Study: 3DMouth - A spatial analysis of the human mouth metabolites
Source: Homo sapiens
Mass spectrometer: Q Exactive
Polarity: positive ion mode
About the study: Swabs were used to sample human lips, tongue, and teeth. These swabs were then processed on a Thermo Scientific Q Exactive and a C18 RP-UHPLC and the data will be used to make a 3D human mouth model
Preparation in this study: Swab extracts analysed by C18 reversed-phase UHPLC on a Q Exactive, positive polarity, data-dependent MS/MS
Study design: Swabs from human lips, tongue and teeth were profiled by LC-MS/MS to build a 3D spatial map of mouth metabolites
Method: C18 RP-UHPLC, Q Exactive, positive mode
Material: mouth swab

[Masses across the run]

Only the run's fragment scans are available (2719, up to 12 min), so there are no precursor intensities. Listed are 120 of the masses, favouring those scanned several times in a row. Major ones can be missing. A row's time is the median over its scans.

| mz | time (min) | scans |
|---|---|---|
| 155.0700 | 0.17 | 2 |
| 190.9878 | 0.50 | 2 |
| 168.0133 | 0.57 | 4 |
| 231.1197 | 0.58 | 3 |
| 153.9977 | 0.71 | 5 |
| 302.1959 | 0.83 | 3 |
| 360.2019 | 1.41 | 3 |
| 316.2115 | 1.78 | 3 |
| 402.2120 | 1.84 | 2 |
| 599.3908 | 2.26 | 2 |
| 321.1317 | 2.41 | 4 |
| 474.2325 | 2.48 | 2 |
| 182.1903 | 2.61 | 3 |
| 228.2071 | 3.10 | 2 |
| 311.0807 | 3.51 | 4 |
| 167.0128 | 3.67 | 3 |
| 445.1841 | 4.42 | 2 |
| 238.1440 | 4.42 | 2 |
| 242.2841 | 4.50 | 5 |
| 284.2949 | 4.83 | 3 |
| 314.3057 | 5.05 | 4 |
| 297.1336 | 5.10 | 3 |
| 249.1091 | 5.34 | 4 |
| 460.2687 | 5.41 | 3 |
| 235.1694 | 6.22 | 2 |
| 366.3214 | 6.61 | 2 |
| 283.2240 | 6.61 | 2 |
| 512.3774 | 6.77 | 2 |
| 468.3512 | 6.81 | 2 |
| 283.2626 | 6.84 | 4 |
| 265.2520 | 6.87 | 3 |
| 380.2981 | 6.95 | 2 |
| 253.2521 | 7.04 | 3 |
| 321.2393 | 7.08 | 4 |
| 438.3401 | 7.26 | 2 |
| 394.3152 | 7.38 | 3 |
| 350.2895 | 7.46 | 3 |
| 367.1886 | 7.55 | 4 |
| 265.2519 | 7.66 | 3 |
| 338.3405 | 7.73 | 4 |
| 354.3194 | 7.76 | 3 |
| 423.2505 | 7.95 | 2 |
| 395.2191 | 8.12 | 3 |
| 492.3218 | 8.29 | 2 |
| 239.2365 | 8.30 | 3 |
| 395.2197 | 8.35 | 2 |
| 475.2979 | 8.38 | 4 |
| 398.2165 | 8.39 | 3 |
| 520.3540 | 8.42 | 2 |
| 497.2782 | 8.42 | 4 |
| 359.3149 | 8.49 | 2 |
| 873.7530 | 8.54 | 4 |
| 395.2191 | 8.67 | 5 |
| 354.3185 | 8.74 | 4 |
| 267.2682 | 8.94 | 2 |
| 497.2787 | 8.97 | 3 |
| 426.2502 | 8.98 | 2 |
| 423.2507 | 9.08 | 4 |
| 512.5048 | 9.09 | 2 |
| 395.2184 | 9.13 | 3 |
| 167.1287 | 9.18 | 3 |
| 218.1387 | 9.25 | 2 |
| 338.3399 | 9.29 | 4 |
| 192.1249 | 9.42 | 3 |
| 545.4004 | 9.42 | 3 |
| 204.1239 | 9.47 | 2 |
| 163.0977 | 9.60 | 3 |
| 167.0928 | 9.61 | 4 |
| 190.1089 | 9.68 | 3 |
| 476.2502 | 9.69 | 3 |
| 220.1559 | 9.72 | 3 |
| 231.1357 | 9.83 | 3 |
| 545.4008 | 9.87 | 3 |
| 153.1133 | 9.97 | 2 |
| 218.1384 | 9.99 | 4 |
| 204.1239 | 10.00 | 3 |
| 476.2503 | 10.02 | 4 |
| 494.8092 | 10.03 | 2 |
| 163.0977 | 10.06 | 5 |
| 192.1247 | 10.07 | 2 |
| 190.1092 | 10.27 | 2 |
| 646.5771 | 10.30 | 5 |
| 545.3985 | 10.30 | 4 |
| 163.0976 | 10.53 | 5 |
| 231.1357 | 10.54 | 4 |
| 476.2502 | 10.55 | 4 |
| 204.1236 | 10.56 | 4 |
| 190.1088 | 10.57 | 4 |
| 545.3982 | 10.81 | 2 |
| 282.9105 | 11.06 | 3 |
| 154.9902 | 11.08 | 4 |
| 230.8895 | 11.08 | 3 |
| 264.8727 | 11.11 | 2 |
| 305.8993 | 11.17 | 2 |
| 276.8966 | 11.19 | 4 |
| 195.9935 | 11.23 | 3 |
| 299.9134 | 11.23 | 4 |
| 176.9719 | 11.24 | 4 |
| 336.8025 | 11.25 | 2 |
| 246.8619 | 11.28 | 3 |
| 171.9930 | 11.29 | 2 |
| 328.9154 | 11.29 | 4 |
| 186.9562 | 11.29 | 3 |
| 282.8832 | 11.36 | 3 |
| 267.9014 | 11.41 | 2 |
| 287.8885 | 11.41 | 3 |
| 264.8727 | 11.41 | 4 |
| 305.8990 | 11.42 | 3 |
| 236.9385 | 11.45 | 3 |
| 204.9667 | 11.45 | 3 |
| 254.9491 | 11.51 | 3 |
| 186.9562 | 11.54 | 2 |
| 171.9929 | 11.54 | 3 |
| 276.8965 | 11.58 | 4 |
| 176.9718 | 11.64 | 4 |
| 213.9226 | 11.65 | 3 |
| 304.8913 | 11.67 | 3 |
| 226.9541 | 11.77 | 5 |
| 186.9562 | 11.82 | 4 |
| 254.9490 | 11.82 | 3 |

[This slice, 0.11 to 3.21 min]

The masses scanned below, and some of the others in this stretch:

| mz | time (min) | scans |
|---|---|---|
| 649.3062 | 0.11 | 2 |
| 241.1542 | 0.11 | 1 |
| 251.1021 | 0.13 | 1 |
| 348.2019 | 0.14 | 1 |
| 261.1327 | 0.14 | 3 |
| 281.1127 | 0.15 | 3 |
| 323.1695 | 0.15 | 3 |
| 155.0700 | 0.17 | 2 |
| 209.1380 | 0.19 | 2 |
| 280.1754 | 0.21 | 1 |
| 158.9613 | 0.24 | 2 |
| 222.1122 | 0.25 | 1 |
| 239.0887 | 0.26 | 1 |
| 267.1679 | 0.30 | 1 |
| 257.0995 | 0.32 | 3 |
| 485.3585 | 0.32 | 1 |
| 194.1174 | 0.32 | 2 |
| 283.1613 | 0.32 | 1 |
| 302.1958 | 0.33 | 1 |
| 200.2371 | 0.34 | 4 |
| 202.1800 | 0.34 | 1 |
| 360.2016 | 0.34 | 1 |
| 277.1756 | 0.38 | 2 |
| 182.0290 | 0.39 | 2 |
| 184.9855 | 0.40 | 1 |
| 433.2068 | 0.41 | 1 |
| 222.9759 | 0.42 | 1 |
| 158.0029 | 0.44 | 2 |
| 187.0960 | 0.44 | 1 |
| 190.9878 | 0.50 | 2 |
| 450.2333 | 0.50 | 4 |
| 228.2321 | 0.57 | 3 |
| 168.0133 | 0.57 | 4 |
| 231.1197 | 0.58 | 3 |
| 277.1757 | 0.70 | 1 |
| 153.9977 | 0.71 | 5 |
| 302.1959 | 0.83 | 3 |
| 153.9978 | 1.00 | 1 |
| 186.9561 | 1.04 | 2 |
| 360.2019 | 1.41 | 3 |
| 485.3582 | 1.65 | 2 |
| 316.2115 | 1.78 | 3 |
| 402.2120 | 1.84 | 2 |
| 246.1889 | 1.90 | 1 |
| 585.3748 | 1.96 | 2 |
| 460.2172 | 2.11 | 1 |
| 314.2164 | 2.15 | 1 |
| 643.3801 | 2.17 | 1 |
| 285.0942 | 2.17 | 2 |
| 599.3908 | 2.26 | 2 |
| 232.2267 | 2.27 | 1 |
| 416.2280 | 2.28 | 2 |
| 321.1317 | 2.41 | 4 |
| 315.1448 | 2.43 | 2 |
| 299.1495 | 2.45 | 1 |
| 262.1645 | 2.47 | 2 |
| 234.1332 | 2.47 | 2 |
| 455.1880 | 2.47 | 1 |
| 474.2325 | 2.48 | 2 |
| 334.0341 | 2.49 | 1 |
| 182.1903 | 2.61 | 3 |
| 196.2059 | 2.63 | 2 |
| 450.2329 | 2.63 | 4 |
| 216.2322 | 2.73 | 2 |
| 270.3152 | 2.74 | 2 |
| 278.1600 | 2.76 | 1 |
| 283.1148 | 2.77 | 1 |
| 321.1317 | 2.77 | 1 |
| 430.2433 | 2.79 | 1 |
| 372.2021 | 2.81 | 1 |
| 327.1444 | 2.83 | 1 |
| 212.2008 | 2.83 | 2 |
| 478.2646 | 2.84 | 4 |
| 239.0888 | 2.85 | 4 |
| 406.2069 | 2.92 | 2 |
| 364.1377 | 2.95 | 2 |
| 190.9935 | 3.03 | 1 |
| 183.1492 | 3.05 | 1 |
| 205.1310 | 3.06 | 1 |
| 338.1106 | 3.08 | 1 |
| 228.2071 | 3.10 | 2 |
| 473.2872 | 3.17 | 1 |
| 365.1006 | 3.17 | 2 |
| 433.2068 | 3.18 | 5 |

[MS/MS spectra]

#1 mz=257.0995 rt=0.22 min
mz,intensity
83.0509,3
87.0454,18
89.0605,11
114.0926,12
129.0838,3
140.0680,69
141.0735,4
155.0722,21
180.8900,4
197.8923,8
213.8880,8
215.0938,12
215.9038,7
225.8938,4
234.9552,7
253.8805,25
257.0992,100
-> Ion formula probably C10H18NaO6+. Another ion of the same compound would help confirm this. Some main peaks are unassigned, so the spectrum may be mixed.

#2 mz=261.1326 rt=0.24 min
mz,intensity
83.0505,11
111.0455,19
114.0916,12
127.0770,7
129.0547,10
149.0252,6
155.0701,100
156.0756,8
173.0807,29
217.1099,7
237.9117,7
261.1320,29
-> Likely magnesium adduct ion: MgC12H19N3O2+.

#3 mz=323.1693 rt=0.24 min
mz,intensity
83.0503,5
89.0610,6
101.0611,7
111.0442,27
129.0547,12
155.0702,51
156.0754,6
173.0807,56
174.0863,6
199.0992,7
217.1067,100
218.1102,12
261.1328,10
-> Ion formula C14H27O8+; adduct and structure open. Class: Fatty Acyls.
Fragment ions: m/z 83.0503 C5H7O+; m/z 89.0610 C4H9O2+; m/z 111.0442 C6H7O2+; m/z 129.0547 C6H9O3+; m/z 173.0807 C8H13O4+

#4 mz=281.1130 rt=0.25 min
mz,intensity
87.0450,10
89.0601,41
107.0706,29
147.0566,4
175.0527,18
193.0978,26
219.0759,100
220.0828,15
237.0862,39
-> Ion formula probably C13H17N2O5+. This scan alone may not settle the call.

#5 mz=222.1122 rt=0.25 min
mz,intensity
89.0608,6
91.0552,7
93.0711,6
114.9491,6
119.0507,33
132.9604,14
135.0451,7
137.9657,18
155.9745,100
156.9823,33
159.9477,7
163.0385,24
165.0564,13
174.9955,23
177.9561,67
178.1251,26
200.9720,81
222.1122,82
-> Ion formula C12H16NO3+; adduct and structure open. This scan alone may not settle the call. Some main peaks are unassigned, so the spectrum may be mixed.

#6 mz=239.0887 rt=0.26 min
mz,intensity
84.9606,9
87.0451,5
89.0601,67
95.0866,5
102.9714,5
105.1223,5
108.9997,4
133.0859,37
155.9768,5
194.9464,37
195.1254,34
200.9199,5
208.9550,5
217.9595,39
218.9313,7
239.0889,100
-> Ion formula probably C10H16NaO5+. Another ion of the same compound would help confirm this.

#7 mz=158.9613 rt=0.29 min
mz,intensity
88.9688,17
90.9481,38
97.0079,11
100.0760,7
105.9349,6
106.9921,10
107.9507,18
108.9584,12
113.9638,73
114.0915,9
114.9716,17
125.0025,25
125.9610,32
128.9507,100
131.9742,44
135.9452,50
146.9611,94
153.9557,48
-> Reads as salt cluster ion.

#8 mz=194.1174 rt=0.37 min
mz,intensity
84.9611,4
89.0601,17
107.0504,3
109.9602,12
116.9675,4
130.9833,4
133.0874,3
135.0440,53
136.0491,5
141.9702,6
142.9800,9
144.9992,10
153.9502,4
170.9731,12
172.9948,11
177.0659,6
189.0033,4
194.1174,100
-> Ion formula probably C11H16NO2+. This scan alone may not settle the call.
Fragment ions: m/z 107.0504 C7H7O+ (loss of C4H9NO); m/z 135.0440 C8H7O2+ (loss of C3H9N); m/z 194.1174 precursor

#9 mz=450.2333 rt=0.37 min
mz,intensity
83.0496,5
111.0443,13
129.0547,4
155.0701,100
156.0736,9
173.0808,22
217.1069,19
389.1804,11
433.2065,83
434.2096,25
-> Likely 1,4,7,14,17,20-hexaoxacyclohexacosane-8,13,21,26-tetrone, O=C1CCCCC(=O)OCCOCCOC(=O)CCCCC(=O)OCCOCCO1 (C20H32O10, [M+NH4]+). Class: Carboxylic acids and derivatives.
Fragment ions: m/z 83.0496 C5H7O+; m/z 111.0443 C6H7O2+; m/z 129.0547 C6H9O3+; m/z 173.0808 C8H13O4+; m/z 217.1069 C10H17O5+; m/z 389.1804 C18H29O9+ (loss of C2H7NO); m/z 433.2065 C20H33O10+ (loss of NH3)
Structure candidates for C20H32O10 [M+NH4]+, most likely first: 74% 1,4,7,14,17,20-hexaoxacyclohexacosane-8,13,21,26-tetrone, O=C1CCCCC(=O)OCCOCCOC(=O)CCCCC(=O)OCCOCCO1; 26% not listed

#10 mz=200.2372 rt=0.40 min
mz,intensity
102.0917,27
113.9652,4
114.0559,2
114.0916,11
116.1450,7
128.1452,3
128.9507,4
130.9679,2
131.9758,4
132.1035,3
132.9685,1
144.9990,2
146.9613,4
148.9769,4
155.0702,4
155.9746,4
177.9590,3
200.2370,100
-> Ion formula probably C13H30N+. This scan alone may not settle the call.

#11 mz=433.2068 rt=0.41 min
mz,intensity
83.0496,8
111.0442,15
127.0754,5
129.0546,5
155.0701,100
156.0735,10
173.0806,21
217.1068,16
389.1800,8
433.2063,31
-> [M+H]+ of C20H32O10; best candidate, uncertain: 1,4,7,14,17,20-hexaoxacyclohexacosane-8,13,21,26-tetrone, O=C1CCCCC(=O)OCCOCCOC(=O)CCCCC(=O)OCCOCCO1. Class: Carboxylic acids and derivatives.
Fragment ions: m/z 83.0496 C5H7O+; m/z 111.0442 C6H7O2+; m/z 127.0754 C7H11O2+; m/z 129.0546 C6H9O3+; m/z 173.0806 C8H13O4+; m/z 217.1068 C10H17O5+; m/z 433.2063 precursor
Structure candidates for C20H32O10 [M+H]+, most likely first: 67% 1,4,7,14,17,20-hexaoxacyclohexacosane-8,13,21,26-tetrone, O=C1CCCCC(=O)OCCOCCOC(=O)CCCCC(=O)OCCOCCO1; 33% not listed

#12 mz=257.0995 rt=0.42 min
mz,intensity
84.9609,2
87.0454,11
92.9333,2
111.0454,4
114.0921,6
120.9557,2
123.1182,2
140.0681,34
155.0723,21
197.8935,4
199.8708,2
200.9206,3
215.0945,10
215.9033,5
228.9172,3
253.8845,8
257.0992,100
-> Ion formula probably C10H18NaO6+. Another ion of the same compound would help confirm this.

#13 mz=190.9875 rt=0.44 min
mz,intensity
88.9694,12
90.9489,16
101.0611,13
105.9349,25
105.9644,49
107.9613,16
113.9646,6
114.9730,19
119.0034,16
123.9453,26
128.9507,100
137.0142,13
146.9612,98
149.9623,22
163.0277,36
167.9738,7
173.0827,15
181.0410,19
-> Reads as inorganic or metal-containing ion.

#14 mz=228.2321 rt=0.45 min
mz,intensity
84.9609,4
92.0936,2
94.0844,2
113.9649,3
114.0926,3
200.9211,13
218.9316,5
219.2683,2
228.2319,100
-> Reads as inorganic or metal-containing ion.

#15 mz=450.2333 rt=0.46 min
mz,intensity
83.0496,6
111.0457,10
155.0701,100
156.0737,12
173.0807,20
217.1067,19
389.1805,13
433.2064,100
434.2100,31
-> Likely 1,4,7,14,17,20-hexaoxacyclohexacosane-8,13,21,26-tetrone, O=C1CCCCC(=O)OCCOCCOC(=O)CCCCC(=O)OCCOCCO1 (C20H32O10, [M+NH4]+).
Fragment ions: m/z 83.0496 C5H7O+; m/z 173.0807 C8H13O4+; m/z 389.1805 C18H29O9+ (loss of C2H7NO); m/z 433.2064 C20H33O10+ (loss of NH3)
Structure candidates for C20H32O10 [M+NH4]+, most likely first: 74% 1,4,7,14,17,20-hexaoxacyclohexacosane-8,13,21,26-tetrone, O=C1CCCCC(=O)OCCOCCOC(=O)CCCCC(=O)OCCOCCO1; 26% not listed

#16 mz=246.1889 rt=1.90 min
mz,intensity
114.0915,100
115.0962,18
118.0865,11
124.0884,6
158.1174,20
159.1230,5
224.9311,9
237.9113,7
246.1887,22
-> Tentative formulas, best first: C13H28NOS+, score 0.09.

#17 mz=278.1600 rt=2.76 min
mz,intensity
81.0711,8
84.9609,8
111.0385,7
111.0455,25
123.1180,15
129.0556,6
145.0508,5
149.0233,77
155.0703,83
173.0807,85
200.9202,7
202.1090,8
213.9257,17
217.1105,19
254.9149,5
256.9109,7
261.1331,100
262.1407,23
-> [M+NH4]+ of C12H20O6; best candidate, uncertain: 1,4,7,10-tetraoxacyclohexadecane-11,16-dione, O=C1CCCCC(=O)OCCOCCOCCO1.
Fragment ions: m/z 81.0711 C6H9+; m/z 123.1180 C9H15+; m/z 129.0556 C6H9O3+; m/z 145.0508 C6H9O4+; m/z 149.0233 C8H5O3+; m/z 173.0807 C8H13O4+; m/z 202.1090 C9H16NO4+ (loss of C3H8O2); m/z 261.1331 C12H21O6+ (loss of NH3)
Structure candidates for C12H20O6 [M+NH4]+, most likely first: 57% 1,4,7,10-tetraoxacyclohexadecane-11,16-dione, O=C1CCCCC(=O)OCCOCCOCCO1; 43% not listed

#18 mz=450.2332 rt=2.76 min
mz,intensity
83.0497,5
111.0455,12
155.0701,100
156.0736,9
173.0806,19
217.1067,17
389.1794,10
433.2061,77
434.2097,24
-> Ion formula probably C20H36NO10+. This scan alone may not settle the call.

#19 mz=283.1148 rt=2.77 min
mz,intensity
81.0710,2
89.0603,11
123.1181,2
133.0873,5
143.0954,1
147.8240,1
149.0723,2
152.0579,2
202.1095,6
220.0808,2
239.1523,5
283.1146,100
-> Appears at about the same time as scan 17, and together they fit one molecule, C12H20O6, as [M+NH4]+ there and [M+Na]+ here. The ion is then C12H20NaO6+.
Fragment ions: m/z 81.0710 C6H9+; m/z 89.0603 C4H9O2+; m/z 123.1181 C9H15+; m/z 133.0873 C6H13O3+; m/z 283.1146 precursor

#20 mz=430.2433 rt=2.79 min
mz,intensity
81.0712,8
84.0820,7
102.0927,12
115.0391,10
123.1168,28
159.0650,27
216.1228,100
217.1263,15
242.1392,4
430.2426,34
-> Likely COC(=O)CCC(=O)OCCN1C(C)(C)CC(OC(=O)CCC(=O)OC)CC1(C)C (C21H35NO8, [M+H]+).
Fragment ions: m/z 84.0820 C5H10N+ tetrahydropyridinium (piperidine type); m/z 102.0927 C5H12NO+; m/z 115.0391 C5H7O3+; m/z 123.1168 C9H15+; m/z 159.0650 C7H11O4+; m/z 216.1228 C10H18NO4+; m/z 242.1392 C12H20NO4+; m/z 430.2426 precursor
Structure candidates for C21H35NO8 [M+H]+, most likely first: 78% COC(=O)CCC(=O)OCCN1C(C)(C)CC(OC(=O)CCC(=O)OC)CC1(C)C; 22% not listed

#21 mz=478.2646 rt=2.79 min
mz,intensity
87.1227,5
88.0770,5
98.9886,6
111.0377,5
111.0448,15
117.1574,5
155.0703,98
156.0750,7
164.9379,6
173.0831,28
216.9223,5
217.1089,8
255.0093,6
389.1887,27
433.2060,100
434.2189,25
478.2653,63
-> Ion formula probably C20H41NNaO10+. Another ion of the same compound would help confirm this.
Fragment ions: m/z 111.0448 C6H7O2+; m/z 217.1089 C10H17O5+; m/z 433.2060 C18H34NaO10+ (loss of C2H7N); m/z 478.2653 precursor

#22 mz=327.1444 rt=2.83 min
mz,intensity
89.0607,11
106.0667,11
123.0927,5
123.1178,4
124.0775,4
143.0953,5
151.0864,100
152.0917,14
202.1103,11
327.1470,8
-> Ion formula probably C16H23O7+. Another ion of the same compound would help confirm this. Some main peaks are unassigned, so the spectrum may be mixed.

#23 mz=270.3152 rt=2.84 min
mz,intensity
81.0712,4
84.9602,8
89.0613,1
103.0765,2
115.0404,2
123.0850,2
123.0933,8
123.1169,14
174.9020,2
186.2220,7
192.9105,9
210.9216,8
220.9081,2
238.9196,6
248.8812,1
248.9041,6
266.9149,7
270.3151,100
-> Ion formula probably C18H40N+. This scan alone may not settle the call.

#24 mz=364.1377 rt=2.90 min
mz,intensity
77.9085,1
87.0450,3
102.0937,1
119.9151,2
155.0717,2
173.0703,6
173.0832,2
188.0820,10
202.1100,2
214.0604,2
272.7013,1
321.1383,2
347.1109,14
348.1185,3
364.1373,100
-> Losses from the precursor: NH3 to 347.1109. Low-mass fragments fit 87.0450 C4H7O2+.

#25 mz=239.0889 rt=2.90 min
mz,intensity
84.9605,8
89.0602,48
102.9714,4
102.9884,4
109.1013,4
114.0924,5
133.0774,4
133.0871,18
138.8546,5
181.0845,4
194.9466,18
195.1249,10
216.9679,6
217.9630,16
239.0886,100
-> [M+Na]+ of C10H16O5; best candidate, uncertain: Lactone G (AA-DEG), O=C1CCCCC(=O)OCCOCCO1. Another ion of the same compound would help confirm this.
Fragment ions: m/z 89.0602 C4H9O2+; m/z 109.1013 C8H13+; m/z 133.0871 C6H13O3+; m/z 181.0845 C8H14NaO3+ (loss of C2H2O2); m/z 239.0886 precursor

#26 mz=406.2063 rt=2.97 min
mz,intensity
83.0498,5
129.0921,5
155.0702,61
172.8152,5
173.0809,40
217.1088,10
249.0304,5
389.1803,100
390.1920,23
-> Ion formula probably C18H32NO9+. This scan alone may not settle the call.
Fragment ions: m/z 83.0498 C5H7O+; m/z 129.0921 C7H13O2+; m/z 173.0809 C8H13O4+; m/z 217.1088 C10H17O5+; m/z 389.1803 C18H29O9+ (loss of NH3); m/z 390.1920 C18H30O9+•
Structure candidates for C18H28O9 [M+NH4]+, most likely first: 39% 1,4,7,14,17-pentaoxacyclotricosane-8,13,18,23-tetrone, O=C1CCCCC(=O)OCCOC(=O)CCCCC(=O)OCCOCCO1; 61% not listed

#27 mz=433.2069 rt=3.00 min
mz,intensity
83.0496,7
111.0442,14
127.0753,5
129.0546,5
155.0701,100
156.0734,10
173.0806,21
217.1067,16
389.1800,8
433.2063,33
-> [M+H]+ of C20H32O10; best candidate, uncertain: 1,4,7,14,17,20-hexaoxacyclohexacosane-8,13,21,26-tetrone, O=C1CCCCC(=O)OCCOCCOC(=O)CCCCC(=O)OCCOCCO1. Class: Carboxylic acids and derivatives.
Fragment ions: m/z 83.0496 C5H7O+; m/z 111.0442 C6H7O2+; m/z 127.0753 C7H11O2+; m/z 129.0546 C6H9O3+; m/z 173.0806 C8H13O4+; m/z 217.1067 C10H17O5+; m/z 389.1800 C18H29O9+ (loss of C2H4O); m/z 433.2063 precursor
Structure candidates for C20H32O10 [M+H]+, most likely first: 67% 1,4,7,14,17,20-hexaoxacyclohexacosane-8,13,21,26-tetrone, O=C1CCCCC(=O)OCCOCCOC(=O)CCCCC(=O)OCCOCCO1; 33% not listed

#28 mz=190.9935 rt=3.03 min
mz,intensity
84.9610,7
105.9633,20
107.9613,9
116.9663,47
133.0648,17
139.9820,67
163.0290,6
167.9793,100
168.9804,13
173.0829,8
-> Reads as inorganic or metal-containing ion.

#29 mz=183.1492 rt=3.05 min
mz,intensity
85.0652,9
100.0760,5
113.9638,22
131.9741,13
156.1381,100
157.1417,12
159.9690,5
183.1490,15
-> Ion C10H19N2O+, likely [M+H]+ of C10H18N2O; structure open. This scan alone may not settle the call.
Fragment ions: m/z 85.0652 C5H9O+ (loss of C5H10N2); m/z 100.0760 C5H10NO+ (loss of C5H9N); m/z 156.1381 C9H18NO+ (loss of HCN); m/z 183.1490 precursor

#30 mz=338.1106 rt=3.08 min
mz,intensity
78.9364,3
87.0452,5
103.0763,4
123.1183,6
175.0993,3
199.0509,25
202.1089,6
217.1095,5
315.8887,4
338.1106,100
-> Low-mass fragments fit 103.0763 C5H11O2+, 87.0452 C4H7O2+.

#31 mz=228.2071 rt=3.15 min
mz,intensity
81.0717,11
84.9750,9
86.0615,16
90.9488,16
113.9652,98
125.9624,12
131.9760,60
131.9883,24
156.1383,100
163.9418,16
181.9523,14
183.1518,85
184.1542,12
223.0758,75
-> Ion formula probably C12H26N3O+. This scan alone may not settle the call.

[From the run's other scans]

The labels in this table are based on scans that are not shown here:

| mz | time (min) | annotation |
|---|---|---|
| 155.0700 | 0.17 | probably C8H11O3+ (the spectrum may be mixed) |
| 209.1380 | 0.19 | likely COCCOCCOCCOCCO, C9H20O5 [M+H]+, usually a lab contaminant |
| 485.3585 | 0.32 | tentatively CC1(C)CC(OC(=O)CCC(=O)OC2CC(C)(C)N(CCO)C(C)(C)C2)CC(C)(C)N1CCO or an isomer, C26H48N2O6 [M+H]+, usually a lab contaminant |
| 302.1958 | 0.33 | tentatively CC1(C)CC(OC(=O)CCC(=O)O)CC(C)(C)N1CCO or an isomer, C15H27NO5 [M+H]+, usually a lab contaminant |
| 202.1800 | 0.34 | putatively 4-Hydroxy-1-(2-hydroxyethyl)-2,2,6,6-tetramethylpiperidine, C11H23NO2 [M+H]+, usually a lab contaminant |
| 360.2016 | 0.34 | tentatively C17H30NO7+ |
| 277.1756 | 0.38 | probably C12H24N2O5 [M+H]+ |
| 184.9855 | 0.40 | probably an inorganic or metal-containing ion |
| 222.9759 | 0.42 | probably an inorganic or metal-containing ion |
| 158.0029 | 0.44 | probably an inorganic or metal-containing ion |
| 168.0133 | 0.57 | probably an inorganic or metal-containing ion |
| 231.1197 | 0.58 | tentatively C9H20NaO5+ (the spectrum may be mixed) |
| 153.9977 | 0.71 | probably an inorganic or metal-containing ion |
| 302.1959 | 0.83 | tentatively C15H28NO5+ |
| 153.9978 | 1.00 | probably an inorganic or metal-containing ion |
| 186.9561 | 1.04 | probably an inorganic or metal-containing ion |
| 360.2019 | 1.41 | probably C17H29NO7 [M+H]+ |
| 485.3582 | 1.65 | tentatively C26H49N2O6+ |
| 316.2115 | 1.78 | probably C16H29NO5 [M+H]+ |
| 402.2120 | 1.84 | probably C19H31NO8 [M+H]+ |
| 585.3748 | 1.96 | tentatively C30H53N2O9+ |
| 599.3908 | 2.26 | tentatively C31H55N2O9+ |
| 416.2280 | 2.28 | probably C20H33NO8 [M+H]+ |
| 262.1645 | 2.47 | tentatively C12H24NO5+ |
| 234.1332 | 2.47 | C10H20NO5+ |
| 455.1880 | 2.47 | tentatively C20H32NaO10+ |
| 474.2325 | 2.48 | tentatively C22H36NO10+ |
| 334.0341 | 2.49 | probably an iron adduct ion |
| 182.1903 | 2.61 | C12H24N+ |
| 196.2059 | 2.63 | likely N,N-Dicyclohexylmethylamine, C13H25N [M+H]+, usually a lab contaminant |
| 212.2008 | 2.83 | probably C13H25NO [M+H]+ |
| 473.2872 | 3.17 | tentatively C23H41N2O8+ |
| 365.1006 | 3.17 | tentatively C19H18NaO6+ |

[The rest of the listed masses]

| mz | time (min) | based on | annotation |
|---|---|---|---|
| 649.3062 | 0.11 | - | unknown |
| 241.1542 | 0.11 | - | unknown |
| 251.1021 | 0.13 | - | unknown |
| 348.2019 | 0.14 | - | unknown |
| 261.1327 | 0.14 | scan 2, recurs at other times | probably a magnesium adduct ion (perhaps background, or a peak's tail) |
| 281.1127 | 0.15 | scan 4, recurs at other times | tentatively C13H17N2O5+ (perhaps background, or a peak's tail) |
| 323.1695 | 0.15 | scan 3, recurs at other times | C14H27O8+ (perhaps background, or a peak's tail) |
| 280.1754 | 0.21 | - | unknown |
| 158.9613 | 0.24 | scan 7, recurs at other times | probably a salt cluster ion (perhaps background, or a peak's tail) |
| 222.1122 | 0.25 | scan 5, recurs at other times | probably C12H16NO3+ (the spectrum may be mixed) (perhaps background, or a peak's tail) |
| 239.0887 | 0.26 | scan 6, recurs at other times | tentatively C10H16NaO5+ (perhaps background, or a peak's tail) |
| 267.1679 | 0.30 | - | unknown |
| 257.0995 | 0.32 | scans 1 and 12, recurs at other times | tentatively C10H18NaO6+ (the spectrum may be mixed) (perhaps background, or a peak's tail) |
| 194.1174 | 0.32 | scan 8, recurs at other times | tentatively C11H16NO2+ (perhaps background, or a peak's tail) |
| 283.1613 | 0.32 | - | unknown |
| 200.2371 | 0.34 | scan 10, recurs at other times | tentatively C13H30N+ (perhaps background, or a peak's tail) |
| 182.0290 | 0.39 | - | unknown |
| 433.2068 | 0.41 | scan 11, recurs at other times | tentatively 1,4,7,14,17,20-hexaoxacyclohexacosane-8,13,21,26-tetrone, C20H32O10 [M+H]+, usually a lab contaminant (perhaps background, or a peak's tail) |
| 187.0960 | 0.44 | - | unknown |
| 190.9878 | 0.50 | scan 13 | probably an inorganic or metal-containing ion |
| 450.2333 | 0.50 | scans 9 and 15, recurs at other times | likely 1,4,7,14,17,20-hexaoxacyclohexacosane-8,13,21,26-tetrone, C20H32O10 [M+NH4]+, usually a lab contaminant (perhaps background, or a peak's tail) |
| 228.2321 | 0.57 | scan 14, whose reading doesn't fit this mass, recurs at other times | unknown (perhaps background, or a peak's tail) |
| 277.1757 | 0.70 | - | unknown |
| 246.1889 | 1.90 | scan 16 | unknown |
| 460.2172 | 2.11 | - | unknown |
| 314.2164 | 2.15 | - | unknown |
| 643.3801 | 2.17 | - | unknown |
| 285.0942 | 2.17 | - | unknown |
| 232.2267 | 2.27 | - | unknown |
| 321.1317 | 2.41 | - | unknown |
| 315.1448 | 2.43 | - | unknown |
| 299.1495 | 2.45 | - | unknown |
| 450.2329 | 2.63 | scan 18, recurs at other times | tentatively C20H36NO10+ (perhaps background, or a peak's tail) |
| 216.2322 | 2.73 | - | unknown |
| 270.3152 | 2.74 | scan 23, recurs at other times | tentatively C18H40N+ (perhaps background, or a peak's tail) |
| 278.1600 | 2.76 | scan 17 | tentatively 1,4,7,10-tetraoxacyclohexadecane-11,16-dione, C12H20O6 [M+NH4]+, usually a lab contaminant |
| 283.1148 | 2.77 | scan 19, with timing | probably [M+Na]+ of the molecule that gives 278.1600 (tentatively 1,4,7,10-tetraoxacyclohexadecane-11,16-dione), usually a lab contaminant |
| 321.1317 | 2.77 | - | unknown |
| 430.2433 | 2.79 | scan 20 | likely COC(=O)CCC(=O)OCCN1C(C)(C)CC(OC(=O)CCC(=O)OC)CC1(C)C, C21H35NO8 [M+H]+, usually a lab contaminant |
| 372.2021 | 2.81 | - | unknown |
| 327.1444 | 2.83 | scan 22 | tentatively C16H23O7+ (the spectrum may be mixed) |
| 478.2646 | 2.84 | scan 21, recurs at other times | tentatively C20H41NNaO10+ (perhaps background, or a peak's tail) |
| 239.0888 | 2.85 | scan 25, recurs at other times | tentatively Lactone G (AA-DEG), C10H16O5 [M+Na]+, usually a lab contaminant (perhaps background, or a peak's tail) |
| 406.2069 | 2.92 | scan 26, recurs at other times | tentatively C18H32NO9+ (perhaps background, or a peak's tail) |
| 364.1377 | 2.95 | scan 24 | unknown |
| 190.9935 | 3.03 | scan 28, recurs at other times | probably an inorganic or metal-containing ion (perhaps background, or a peak's tail) |
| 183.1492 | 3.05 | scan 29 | probably C10H18N2O [M+H]+ |
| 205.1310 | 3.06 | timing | probably [M+Na]+ of the molecule that gives 183.1492 (C10H18N2O) |
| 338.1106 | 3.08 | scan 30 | unknown |
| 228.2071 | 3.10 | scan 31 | tentatively C12H26N3O+ |
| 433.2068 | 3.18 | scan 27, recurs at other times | tentatively 1,4,7,14,17,20-hexaoxacyclohexacosane-8,13,21,26-tetrone, C20H32O10 [M+H]+, usually a lab contaminant (perhaps background, or a peak's tail) |

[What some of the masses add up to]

- At 2.76 min, 2 masses probably come from one molecule, tentatively 1,4,7,10-tetraoxacyclohexadecane-11,16-dione (C12H20O6), usually a lab contaminant: 278.1600 [M+NH4]+ and 283.1148 [M+Na]+.
- At 3.05 min, 2 masses probably come from one molecule, C10H18N2O: 183.1492 [M+H]+ and 205.1310 [M+Na]+.